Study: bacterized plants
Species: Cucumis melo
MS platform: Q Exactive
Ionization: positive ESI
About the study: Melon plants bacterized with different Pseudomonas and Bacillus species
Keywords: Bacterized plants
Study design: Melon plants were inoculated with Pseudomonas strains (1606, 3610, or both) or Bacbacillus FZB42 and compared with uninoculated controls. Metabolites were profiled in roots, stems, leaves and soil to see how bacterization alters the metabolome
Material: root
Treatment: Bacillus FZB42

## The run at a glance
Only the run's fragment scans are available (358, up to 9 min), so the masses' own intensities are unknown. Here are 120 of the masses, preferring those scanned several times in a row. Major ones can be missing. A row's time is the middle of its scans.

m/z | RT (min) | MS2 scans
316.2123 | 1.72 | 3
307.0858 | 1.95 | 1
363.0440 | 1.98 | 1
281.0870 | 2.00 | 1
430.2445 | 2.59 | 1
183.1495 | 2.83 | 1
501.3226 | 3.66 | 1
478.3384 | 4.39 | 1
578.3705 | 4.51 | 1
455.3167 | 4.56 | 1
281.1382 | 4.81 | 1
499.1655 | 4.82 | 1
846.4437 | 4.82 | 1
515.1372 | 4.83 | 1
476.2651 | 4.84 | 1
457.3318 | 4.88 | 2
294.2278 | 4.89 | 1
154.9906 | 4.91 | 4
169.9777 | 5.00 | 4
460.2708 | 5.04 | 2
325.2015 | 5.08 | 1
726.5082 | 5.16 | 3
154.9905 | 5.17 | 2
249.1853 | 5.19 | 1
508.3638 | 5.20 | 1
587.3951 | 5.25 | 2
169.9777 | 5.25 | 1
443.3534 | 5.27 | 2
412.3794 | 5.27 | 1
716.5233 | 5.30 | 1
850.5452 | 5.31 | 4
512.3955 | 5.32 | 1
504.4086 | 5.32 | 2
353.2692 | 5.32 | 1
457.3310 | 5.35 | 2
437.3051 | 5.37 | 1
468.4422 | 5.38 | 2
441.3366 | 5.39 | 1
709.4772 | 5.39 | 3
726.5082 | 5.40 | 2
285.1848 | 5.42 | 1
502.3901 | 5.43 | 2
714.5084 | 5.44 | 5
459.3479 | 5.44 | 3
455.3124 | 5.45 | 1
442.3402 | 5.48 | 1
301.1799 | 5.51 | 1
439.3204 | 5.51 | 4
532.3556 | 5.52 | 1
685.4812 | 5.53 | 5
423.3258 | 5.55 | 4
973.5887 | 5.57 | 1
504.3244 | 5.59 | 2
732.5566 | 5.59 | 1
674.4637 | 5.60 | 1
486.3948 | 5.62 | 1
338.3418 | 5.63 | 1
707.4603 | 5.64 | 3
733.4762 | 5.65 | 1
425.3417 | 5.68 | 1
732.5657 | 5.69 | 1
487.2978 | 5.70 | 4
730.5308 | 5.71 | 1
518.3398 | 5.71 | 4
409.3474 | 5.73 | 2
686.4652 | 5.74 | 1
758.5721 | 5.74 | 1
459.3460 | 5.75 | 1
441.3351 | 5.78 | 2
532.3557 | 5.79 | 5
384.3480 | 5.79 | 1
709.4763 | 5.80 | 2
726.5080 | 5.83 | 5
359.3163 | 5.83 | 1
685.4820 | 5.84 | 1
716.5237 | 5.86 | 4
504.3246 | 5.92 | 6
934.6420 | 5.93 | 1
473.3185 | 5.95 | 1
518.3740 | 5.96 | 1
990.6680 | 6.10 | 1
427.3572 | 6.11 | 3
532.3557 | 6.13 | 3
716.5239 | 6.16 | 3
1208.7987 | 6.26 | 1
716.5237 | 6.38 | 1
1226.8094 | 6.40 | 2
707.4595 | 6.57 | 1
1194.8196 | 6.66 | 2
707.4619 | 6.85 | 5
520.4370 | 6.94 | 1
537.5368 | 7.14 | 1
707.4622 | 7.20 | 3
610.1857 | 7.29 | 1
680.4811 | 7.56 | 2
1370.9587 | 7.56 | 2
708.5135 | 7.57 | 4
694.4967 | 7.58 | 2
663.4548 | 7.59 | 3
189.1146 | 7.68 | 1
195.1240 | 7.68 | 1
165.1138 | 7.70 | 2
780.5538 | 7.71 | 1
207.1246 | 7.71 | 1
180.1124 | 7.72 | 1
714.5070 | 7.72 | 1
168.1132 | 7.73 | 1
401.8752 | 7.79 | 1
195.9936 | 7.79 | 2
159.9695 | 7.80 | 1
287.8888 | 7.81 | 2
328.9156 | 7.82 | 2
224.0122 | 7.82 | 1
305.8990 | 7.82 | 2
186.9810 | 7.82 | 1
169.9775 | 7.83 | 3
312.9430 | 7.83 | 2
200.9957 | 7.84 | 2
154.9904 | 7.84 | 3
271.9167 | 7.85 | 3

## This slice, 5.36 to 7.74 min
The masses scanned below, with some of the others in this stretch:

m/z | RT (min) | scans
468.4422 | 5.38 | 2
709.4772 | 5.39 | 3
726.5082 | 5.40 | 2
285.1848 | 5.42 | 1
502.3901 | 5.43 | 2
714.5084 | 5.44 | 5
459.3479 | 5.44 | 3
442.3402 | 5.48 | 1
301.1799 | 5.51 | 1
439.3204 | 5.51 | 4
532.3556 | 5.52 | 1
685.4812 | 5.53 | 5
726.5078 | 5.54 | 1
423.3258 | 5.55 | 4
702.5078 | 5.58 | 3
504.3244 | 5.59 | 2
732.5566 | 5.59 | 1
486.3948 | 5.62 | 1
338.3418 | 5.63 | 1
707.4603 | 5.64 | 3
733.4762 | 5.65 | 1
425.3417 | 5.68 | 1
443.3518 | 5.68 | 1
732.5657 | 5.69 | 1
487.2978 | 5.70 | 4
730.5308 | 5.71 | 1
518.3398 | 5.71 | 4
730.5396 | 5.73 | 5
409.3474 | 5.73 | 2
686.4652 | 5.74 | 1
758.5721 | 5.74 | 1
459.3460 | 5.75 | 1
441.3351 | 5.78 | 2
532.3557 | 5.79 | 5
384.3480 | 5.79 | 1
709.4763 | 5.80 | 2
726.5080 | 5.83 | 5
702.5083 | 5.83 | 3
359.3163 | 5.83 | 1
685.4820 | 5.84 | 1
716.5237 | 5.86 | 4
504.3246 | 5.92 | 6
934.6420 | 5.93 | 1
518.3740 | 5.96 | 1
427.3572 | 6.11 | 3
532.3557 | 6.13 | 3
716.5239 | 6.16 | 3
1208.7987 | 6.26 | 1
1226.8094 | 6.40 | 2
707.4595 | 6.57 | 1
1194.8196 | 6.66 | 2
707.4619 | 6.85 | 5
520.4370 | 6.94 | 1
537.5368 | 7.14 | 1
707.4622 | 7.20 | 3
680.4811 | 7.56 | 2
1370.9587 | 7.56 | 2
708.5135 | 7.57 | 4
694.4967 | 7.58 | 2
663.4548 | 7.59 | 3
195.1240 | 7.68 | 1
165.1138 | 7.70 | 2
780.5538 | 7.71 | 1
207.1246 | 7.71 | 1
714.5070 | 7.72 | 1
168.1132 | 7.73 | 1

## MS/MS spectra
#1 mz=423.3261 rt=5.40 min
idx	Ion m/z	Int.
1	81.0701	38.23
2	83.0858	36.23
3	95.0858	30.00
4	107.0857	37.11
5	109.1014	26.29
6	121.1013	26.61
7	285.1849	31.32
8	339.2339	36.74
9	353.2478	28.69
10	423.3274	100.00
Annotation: Composition C29H43O2+; not identified further. Estimated probability 1.00. Likely class: Steroids and steroid derivatives.
Annotated peaks: 81.0701: C6H9+; 83.0858: C6H11+; 95.0858: C7H11+; 107.0857: C8H11+; 109.1014: C8H13+; 121.1013: C9H13+; 285.1849: C19H25O2+; 353.2478: C24H33O2+; 423.3274: C29H43O2+ precursor

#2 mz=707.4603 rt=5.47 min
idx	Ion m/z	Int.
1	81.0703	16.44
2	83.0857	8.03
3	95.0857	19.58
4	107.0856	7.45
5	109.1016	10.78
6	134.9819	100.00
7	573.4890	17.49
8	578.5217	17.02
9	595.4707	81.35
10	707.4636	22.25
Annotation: Ion C38H69NaO8P+, likely [M+Na]+ of C38H69O8P; structure open. Estimated probability 0.94. Likely class: Glycerophospholipids.
Annotated peaks: 81.0703: C6H9+; 83.0857: C6H11+; 95.0857: C7H11+; 107.0856: C8H11+; 109.1016: C8H13+; 134.9819: CH5NaO4P+; 573.4890: C37H65O4+; 707.4636: C38H69NaO8P+ precursor

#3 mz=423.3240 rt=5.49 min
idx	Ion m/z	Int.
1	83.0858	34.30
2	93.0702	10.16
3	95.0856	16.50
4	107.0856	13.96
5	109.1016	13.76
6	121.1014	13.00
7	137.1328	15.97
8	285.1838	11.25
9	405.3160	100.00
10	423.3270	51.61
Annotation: Low-mass fragments fit 137.1328 C10H17+, 121.1014 C9H13+, 109.1016 C8H13+, 107.0856 C8H11+, 95.0856 C7H11+, 93.0702 C7H9+, 83.0858 C6H11+. Formula: undetermined. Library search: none.

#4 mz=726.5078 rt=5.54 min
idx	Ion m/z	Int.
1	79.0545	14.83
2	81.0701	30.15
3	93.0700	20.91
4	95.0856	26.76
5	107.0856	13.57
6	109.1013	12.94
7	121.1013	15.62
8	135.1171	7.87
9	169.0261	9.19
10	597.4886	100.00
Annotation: Tentatively CCC=CCC=CCC=CCCCCCCCC(=O)OC(COC(=O)CCCCCCCC=CCC=CCCCCC)COP(=O)(O)OC or a related isomer (C40H69O8P, [M+NH4]+). Estimated probability 0.66. Likely class: Glycerophospholipids.
Annotated peaks: 79.0545: C6H7+; 81.0701: C6H9+; 93.0700: C7H9+; 95.0856: C7H11+; 107.0856: C8H11+; 109.1013: C8H13+; 121.1013: C9H13+; 135.1171: C10H15+; 169.0261: C4H10O5P+

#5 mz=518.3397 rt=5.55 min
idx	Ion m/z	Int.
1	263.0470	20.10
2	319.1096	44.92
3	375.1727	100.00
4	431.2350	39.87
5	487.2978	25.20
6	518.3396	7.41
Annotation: Neutral losses: CH5N to 487.2978. Candidate ion formulas, none certain: C30H49NO4P+, score 0.39. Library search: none.

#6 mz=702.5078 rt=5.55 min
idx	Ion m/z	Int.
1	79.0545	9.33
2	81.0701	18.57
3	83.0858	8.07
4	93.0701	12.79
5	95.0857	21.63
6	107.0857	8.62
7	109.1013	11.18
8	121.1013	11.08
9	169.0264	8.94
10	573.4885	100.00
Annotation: Composition C38H73NO8P+; not identified further. Estimated probability 0.99. Likely class: Glycerophospholipids.
Annotated peaks: 79.0545: C6H7+; 81.0701: C6H9+; 83.0858: C6H11+; 93.0701: C7H9+; 95.0857: C7H11+; 107.0857: C8H11+; 109.1013: C8H13+; 121.1013: C9H13+; 169.0264: C4H10O5P+; 573.4885: C37H65O4+

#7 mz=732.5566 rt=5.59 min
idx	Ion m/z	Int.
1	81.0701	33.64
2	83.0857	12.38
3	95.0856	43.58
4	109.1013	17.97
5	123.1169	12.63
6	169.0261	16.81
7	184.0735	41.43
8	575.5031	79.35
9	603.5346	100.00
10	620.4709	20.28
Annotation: Composition C40H79NO8P+; not identified further. Estimated probability 0.98. Likely class: Glycerophospholipids.
Annotated peaks: 81.0701: C6H9+; 83.0857: C6H11+; 95.0856: C7H11+; 109.1013: C8H13+; 123.1169: C9H15+; 169.0261: C4H10O5P+; 184.0735: C5H15NO4P+; 575.5031: C37H67O4+; 603.5346: C39H71O4+

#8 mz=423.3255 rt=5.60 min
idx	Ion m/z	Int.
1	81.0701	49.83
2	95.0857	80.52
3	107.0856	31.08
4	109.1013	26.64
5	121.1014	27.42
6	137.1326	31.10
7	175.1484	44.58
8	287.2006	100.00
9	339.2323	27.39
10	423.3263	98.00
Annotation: Ion formula probably C29H43O2+. Estimated probability 0.78.
Annotated peaks: 81.0701: C6H9+; 95.0857: C7H11+; 107.0856: C8H11+; 109.1013: C8H13+; 121.1014: C9H13+; 137.1326: C10H17+; 175.1484: C13H19+; 287.2006: C19H27O2+; 339.2323: C23H31O2+; 423.3263: C29H43O2+ precursor

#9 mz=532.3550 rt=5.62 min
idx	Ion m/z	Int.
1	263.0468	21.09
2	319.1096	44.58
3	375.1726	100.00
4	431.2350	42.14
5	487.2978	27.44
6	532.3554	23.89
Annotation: Neutral losses: C2H7N to 487.2978. Candidate ion formulas, none certain: C31H51NO4P+, score 0.30. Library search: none.

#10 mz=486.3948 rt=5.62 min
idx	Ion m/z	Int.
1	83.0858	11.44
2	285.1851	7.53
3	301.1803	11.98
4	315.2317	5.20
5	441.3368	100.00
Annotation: The ion is best explained as C31H52NO3+.
Annotated peaks: 83.0858: C6H11+; 285.1851: C19H25O2+; 301.1803: C19H25O3+; 315.2317: C21H31O2+; 441.3368: C29H45O3+

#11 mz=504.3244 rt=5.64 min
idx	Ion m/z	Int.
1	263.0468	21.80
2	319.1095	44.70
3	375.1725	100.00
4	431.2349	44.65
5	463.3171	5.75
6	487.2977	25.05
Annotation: [M+NH4]+ of C29H43O4P; best candidate, uncertain: CC(C)(C)c1cc2c(c(C(C)(C)C)c1)OP(=O)(O)Oc1c(cc(C(C)(C)C)cc1C(C)(C)C)C2. Estimated probability 0.63.
Possible structures for C29H43O4P [M+NH4]+ (probability): 0.63 CC(C)(C)c1cc2c(c(C(C)(C)C)c1)OP(=O)(O)Oc1c(cc(C(C)(C)C)cc1C(C)(C)C)C2; 0.37 other
Annotated peaks: 263.0468: C13H12O4P+; 319.1095: C17H20O4P+; 375.1725: C21H28O4P+; 431.2349: C25H36O4P+; 487.2977: C29H44O4P+

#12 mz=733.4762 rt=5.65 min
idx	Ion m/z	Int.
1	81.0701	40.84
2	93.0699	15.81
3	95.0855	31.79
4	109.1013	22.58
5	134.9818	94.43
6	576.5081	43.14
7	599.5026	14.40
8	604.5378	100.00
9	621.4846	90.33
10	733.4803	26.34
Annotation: Ion C40H71NaO8P+, likely [M+Na]+ of C40H71O8P; structure open. Estimated probability 0.72.
Annotated peaks: 81.0701: C6H9+; 93.0699: C7H9+; 95.0855: C7H11+; 109.1013: C8H13+; 134.9818: CH5NaO4P+; 733.4803: C40H71NaO8P+ precursor

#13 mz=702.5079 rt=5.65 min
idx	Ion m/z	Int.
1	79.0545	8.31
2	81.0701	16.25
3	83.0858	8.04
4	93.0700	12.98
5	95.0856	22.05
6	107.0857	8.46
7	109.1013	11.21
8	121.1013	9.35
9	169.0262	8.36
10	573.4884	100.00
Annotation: Composition C38H73NO8P+; not identified further. Estimated probability 0.99. Likely class: Glycerophospholipids.
Annotated peaks: 79.0545: C6H7+; 81.0701: C6H9+; 83.0858: C6H11+; 93.0700: C7H9+; 95.0856: C7H11+; 107.0857: C8H11+; 109.1013: C8H13+; 121.1013: C9H13+; 169.0262: C4H10O5P+; 573.4884: C37H65O4+

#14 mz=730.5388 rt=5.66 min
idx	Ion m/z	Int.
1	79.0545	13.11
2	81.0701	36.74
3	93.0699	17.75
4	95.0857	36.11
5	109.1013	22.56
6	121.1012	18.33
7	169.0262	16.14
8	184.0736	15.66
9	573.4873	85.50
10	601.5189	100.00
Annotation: Ion formula probably C40H77NO8P+. Estimated probability 0.55.
Annotated peaks: 79.0545: C6H7+; 81.0701: C6H9+; 93.0699: C7H9+; 95.0857: C7H11+; 109.1013: C8H13+; 121.1012: C9H13+; 169.0262: C4H10O5P+; 184.0736: C5H15NO4P+; 573.4873: C37H65O4+; 601.5189: C39H69O4+

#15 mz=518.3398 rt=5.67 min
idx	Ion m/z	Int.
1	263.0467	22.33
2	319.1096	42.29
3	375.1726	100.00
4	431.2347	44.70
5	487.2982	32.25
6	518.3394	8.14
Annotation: Neutral losses: CH5N to 487.2982. Candidate ion formulas, none certain: C30H49NO4P+, score 0.44. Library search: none.

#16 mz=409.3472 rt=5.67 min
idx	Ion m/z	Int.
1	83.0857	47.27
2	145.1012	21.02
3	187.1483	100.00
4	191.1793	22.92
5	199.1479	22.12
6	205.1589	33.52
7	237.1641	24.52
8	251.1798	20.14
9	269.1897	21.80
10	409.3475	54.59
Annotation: Composition C29H45O+; not identified further. Estimated probability 1.00. Likely class: Steroids and steroid derivatives.
Annotated peaks: 83.0857: C6H11+; 145.1012: C11H13+; 187.1483: C14H19+; 191.1793: C14H23+; 199.1479: C15H19+; 205.1589: C14H21O+; 237.1641: C18H21+; 251.1798: C19H23+; 269.1897: C19H25O+; 409.3475: C29H45O+ precursor

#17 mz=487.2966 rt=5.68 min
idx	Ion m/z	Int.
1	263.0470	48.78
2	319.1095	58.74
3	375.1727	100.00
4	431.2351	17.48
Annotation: [M+H]+ of C29H43O4P; best candidate, uncertain: CC(C)(C)c1cc2c(c(C(C)(C)C)c1)OP(=O)(O)Oc1c(cc(C(C)(C)C)cc1C(C)(C)C)C2. Estimated probability 0.54. Likely class: Organic phosphoric acids and derivatives.
Possible structures for C29H43O4P [M+H]+ (probability): 0.54 CC(C)(C)c1cc2c(c(C(C)(C)C)c1)OP(=O)(O)Oc1c(cc(C(C)(C)C)cc1C(C)(C)C)C2; 0.04 CC(C)(C)c1ccc2c(C(C)(C)C)c1Cc1c(C(C)(C)C)ccc(c1C(C)(C)C)OP(=O)(O)O2; 0.04 COP1(=O)Oc2c(cc(C(C)(C)C)cc2C(C)(C)C)-c2cc(C(C)(C)C)cc(C(C)(C)C)c2O1; 0.04 CC(C)(C)c1cc2c(c(C(C)(C)C)c1)Cc1c(cc(C(C)(C)C)cc1C(C)(C)C)OP(=O)(O)O2; 0.34 other
Annotated peaks: 263.0470: C13H12O4P+; 319.1095: C17H20O4P+; 375.1727: C21H28O4P+; 431.2351: C25H36O4P+

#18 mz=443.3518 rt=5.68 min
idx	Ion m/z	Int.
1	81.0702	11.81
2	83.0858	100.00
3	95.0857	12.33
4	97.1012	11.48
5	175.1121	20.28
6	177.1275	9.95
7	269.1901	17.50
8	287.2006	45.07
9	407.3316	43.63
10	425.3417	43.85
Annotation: Composition C29H47O3+; not identified further. Estimated probability 0.99. Likely class: Steroids and steroid derivatives.
Annotated peaks: 81.0702: C6H9+; 83.0858: C6H11+; 95.0857: C7H11+; 97.1012: C7H13+; 175.1121: C12H15O+; 177.1275: C12H17O+; 269.1901: C19H25O+; 287.2006: C19H27O2+; 407.3316: C29H43O+; 425.3417: C29H45O2+

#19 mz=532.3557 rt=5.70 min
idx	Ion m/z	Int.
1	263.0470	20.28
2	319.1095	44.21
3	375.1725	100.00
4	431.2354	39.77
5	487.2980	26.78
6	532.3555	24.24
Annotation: Neutral losses: C2H7N to 487.2980. Candidate ion formulas, none certain: C31H51NO4P+, score 0.39. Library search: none.

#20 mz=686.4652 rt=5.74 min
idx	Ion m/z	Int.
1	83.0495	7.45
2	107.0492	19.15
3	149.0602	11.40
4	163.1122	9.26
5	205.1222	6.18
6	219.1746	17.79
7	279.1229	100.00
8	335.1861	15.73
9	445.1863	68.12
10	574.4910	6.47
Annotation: Ion C40H64NO8+, likely [M+NH4]+ of C40H60O8; structure open. Estimated probability 0.96. Likely class: Benzene and substituted derivatives.
Possible structures for C40H60O8 [M+NH4]+ (probability): 0.19 CC(C)(C)c1cc(CCC(=O)OCC2(COC(=O)CCc3cc(C(C)(C)C)c(O)c(C(C)(C)C)c3)COCOC2)cc(C(C)(C)C)c1O (in silico); 0.05 CC(COC=O)(COC(=O)CCc1cc(C(C)(C)C)c(O)c(C(C)(C)C)c1)COC(=O)CCc1cc(C(C)(C)C)c(O)c(C(C)(C)C)c1; 0.76 other
Annotated peaks: 83.0495: C5H7O+; 107.0492: C7H7O+; 149.0602: C9H9O2+; 163.1122: C11H15O+; 205.1222: C13H17O2+; 219.1746: C15H23O+; 279.1229: C15H19O5+; 335.1861: C19H27O5+; 445.1863: C24H29O8+

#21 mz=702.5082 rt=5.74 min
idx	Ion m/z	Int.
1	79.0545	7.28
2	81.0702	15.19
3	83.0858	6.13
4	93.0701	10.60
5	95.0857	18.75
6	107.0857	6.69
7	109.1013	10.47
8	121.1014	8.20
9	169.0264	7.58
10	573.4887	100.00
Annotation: Composition C38H73NO8P+; not identified further. Estimated probability 0.99.
Annotated peaks: 79.0545: C6H7+; 81.0702: C6H9+; 83.0858: C6H11+; 93.0701: C7H9+; 95.0857: C7H11+; 107.0857: C8H11+; 109.1013: C8H13+; 121.1014: C9H13+; 169.0264: C4H10O5P+; 573.4887: C37H65O4+

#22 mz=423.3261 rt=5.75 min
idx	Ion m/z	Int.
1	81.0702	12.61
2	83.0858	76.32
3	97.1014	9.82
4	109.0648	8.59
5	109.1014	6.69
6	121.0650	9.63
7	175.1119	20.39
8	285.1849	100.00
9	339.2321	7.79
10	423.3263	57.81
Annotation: Composition C29H43O2+; not identified further. Estimated probability 0.94. Likely class: Steroids and steroid derivatives.
Annotated peaks: 81.0702: C6H9+; 83.0858: C6H11+; 97.1014: C7H13+; 109.0648: C7H9O+; 109.1014: C8H13+; 121.0650: C8H9O+; 175.1119: C12H15O+; 285.1849: C19H25O2+; 339.2321: C23H31O2+; 423.3263: C29H43O2+ precursor

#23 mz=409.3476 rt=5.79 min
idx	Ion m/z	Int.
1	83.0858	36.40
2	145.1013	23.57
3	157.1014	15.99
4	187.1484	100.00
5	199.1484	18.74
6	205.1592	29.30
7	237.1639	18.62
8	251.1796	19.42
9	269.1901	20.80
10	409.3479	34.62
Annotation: Composition C29H45O+; not identified further. Estimated probability 1.00. Likely class: Steroids and steroid derivatives.
Annotated peaks: 83.0858: C6H11+; 145.1013: C11H13+; 157.1014: C12H13+; 187.1484: C14H19+; 199.1484: C15H19+; 205.1592: C14H21O+; 237.1639: C18H21+; 251.1796: C19H23+; 269.1901: C19H25O+; 409.3479: C29H45O+ precursor

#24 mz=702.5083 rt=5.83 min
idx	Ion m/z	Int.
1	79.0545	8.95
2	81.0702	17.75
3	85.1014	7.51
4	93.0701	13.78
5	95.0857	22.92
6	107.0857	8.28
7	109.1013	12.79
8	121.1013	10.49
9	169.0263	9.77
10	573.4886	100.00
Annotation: Composition C38H73NO8P+; not identified further. Estimated probability 0.99. Likely class: Glycerophospholipids.
Annotated peaks: 79.0545: C6H7+; 81.0702: C6H9+; 85.1014: C6H13+; 93.0701: C7H9+; 95.0857: C7H11+; 107.0857: C8H11+; 109.1013: C8H13+; 121.1013: C9H13+; 169.0263: C4H10O5P+; 573.4886: C37H65O4+

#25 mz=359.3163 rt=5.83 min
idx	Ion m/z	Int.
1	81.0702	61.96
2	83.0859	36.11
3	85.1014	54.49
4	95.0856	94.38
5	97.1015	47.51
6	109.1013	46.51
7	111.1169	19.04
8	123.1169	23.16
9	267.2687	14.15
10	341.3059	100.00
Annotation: Tentative: MG 18:0 (C21H42O4, [M+H]+).
Annotated peaks: 81.0702: C6H9+; 83.0859: C6H11+; 85.1014: C6H13+; 95.0856: C7H11+; 97.1015: C7H13+; 109.1013: C8H13+; 111.1169: C8H15+; 123.1169: C9H15+; 267.2687: C18H35O+; 341.3059: C21H41O3+

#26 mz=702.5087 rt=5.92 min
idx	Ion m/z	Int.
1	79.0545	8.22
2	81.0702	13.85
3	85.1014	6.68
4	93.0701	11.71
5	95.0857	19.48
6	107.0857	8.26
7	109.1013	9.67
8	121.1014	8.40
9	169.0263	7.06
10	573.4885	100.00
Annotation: Composition C38H73NO8P+; not identified further. Estimated probability 0.99.
Annotated peaks: 79.0545: C6H7+; 81.0702: C6H9+; 85.1014: C6H13+; 93.0701: C7H9+; 95.0857: C7H11+; 107.0857: C8H11+; 109.1013: C8H13+; 121.1014: C9H13+; 169.0263: C4H10O5P+; 573.4885: C37H65O4+

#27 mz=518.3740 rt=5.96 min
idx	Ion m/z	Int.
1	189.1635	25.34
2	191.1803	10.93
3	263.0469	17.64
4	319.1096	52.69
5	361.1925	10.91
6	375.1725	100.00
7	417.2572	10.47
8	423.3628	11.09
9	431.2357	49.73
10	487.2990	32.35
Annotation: Formula: undetermined. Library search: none.

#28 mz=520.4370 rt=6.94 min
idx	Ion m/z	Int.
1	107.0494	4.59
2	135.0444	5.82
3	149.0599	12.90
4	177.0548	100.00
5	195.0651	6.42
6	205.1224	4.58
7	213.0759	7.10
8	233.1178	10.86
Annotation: Ion C32H58NO4+, likely [M+NH4]+ of C32H54O4; structure open. Estimated probability 0.93.
Annotated peaks: 107.0494: C7H7O+; 135.0444: C8H7O2+; 149.0599: C9H9O2+; 177.0548: C10H9O3+; 195.0651: C10H11O4+; 205.1224: C13H17O2+; 233.1178: C14H17O3+

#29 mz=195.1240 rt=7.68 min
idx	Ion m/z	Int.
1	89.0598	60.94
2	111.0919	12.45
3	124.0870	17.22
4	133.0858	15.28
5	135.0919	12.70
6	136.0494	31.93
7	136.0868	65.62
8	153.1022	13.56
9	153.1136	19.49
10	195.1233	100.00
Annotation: Composition C9H15N4O+; not identified further. Another ion of the same compound would help confirm this. Estimated probability 0.95.
Annotated peaks: 111.0919: C6H11N2+; 124.0870: C6H10N3+; 135.0919: C8H11N2+; 136.0868: C7H10N3+; 153.1022: C8H13N2O+; 153.1136: C7H13N4+; 195.1233: C9H15N4O+ precursor

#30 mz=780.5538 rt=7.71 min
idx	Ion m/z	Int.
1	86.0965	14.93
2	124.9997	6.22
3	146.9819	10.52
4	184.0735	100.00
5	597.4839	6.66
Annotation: Ion C44H79NO8P+, likely [M+H]+ of C44H78NO8P; structure open. Estimated probability 0.98. Likely class: Glycerophospholipids.
Annotated peaks: 86.0965: C5H12N+; 124.9997: C2H6O4P+; 184.0735: C5H15NO4P+; 597.4839: C32H70O7P+

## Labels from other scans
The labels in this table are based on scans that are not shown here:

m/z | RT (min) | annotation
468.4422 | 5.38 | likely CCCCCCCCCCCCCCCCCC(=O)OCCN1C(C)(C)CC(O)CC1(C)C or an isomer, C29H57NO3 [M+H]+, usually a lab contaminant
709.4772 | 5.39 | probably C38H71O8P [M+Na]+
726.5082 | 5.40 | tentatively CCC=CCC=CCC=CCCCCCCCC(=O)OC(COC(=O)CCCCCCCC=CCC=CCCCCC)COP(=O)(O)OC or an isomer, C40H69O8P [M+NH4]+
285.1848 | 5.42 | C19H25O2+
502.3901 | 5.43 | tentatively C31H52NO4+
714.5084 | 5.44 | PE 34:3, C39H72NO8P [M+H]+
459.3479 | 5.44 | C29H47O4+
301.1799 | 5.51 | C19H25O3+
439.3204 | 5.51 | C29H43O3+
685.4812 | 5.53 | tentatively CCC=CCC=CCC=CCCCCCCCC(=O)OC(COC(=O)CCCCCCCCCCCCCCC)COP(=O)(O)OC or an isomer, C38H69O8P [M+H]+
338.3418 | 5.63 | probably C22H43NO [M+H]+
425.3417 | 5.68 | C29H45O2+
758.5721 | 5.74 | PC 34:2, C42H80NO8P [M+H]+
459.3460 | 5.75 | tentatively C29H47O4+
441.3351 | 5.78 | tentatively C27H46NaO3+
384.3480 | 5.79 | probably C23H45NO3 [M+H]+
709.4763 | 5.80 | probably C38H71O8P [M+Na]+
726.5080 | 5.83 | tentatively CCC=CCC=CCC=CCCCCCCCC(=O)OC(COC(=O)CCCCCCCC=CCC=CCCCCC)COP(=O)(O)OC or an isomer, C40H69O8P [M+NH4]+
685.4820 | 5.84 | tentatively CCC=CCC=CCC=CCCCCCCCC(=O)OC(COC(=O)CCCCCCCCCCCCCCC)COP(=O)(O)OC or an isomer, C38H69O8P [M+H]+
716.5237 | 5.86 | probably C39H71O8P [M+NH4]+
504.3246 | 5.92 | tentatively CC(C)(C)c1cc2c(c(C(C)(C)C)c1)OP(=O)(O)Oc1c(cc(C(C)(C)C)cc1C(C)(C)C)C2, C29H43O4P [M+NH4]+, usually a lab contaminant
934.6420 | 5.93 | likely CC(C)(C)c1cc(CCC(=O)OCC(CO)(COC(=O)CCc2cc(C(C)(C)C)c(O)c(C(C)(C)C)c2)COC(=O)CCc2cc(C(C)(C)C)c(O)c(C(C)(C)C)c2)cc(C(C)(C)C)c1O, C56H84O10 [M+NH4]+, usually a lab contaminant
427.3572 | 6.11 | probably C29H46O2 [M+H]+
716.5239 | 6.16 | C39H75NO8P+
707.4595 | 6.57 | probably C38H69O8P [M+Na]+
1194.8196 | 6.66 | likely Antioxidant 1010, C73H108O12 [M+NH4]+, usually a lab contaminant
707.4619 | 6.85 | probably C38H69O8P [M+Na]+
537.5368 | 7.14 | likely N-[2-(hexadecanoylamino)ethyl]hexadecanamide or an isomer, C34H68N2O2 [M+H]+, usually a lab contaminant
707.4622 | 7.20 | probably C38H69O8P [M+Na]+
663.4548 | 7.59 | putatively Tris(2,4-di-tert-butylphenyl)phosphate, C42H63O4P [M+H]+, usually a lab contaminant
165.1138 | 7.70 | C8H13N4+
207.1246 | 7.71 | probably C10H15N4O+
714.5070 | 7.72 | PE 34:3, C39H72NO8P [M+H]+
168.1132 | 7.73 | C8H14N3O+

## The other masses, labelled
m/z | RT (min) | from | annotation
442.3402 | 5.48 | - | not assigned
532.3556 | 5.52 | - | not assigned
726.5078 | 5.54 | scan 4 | tentatively CCC=CCC=CCC=CCCCCCCCC(=O)OC(COC(=O)CCCCCCCC=CCC=CCCCCC)COP(=O)(O)OC or an isomer, C40H69O8P [M+NH4]+
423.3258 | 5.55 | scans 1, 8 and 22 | C29H43O2+
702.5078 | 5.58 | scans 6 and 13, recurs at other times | C38H73NO8P+ (perhaps background, or a peak's tail)
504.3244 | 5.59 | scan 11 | tentatively CC(C)(C)c1cc2c(c(C(C)(C)C)c1)OP(=O)(O)Oc1c(cc(C(C)(C)C)cc1C(C)(C)C)C2, C29H43O4P [M+NH4]+, usually a lab contaminant
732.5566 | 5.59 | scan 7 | C40H79NO8P+
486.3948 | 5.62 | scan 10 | C31H52NO3+
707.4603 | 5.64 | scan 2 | probably C38H69O8P [M+Na]+
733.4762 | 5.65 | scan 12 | probably C40H71O8P [M+Na]+
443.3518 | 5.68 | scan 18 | C29H47O3+
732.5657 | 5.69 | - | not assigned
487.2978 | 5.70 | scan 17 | tentatively CC(C)(C)c1cc2c(c(C(C)(C)C)c1)OP(=O)(O)Oc1c(cc(C(C)(C)C)cc1C(C)(C)C)C2, C29H43O4P [M+H]+, usually a lab contaminant
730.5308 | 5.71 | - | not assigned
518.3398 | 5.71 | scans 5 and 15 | not assigned
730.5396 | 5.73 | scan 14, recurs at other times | tentatively C40H77NO8P+ (perhaps background, or a peak's tail)
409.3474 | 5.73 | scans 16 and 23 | C29H45O+
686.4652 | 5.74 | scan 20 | probably C40H60O8 [M+NH4]+
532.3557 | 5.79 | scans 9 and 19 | not assigned
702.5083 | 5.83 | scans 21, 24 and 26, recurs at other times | C38H73NO8P+ (perhaps background, or a peak's tail)
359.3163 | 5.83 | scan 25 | tentatively MG 18:0 or an isomer, C21H42O4 [M+H]+
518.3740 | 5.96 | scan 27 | not assigned
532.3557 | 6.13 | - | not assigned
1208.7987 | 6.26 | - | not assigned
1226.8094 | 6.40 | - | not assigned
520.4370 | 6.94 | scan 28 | probably C32H54O4 [M+NH4]+
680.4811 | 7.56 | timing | probably [M+NH4]+ of the molecule that gives 663.4548 (putatively Tris(2,4-di-tert-butylphenyl)phosphate), usually a lab contaminant
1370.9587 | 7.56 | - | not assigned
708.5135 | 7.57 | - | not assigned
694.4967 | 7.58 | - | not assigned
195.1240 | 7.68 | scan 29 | probably C9H15N4O+
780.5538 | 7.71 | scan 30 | probably C44H78NO8P [M+H]+

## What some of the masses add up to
- At 7.59 min, 2 masses probably come from one molecule, putatively Tris(2,4-di-tert-butylphenyl)phosphate (C42H63O4P), usually a lab contaminant: 663.4548 [M+H]+ and 680.4811 [M+NH4]+.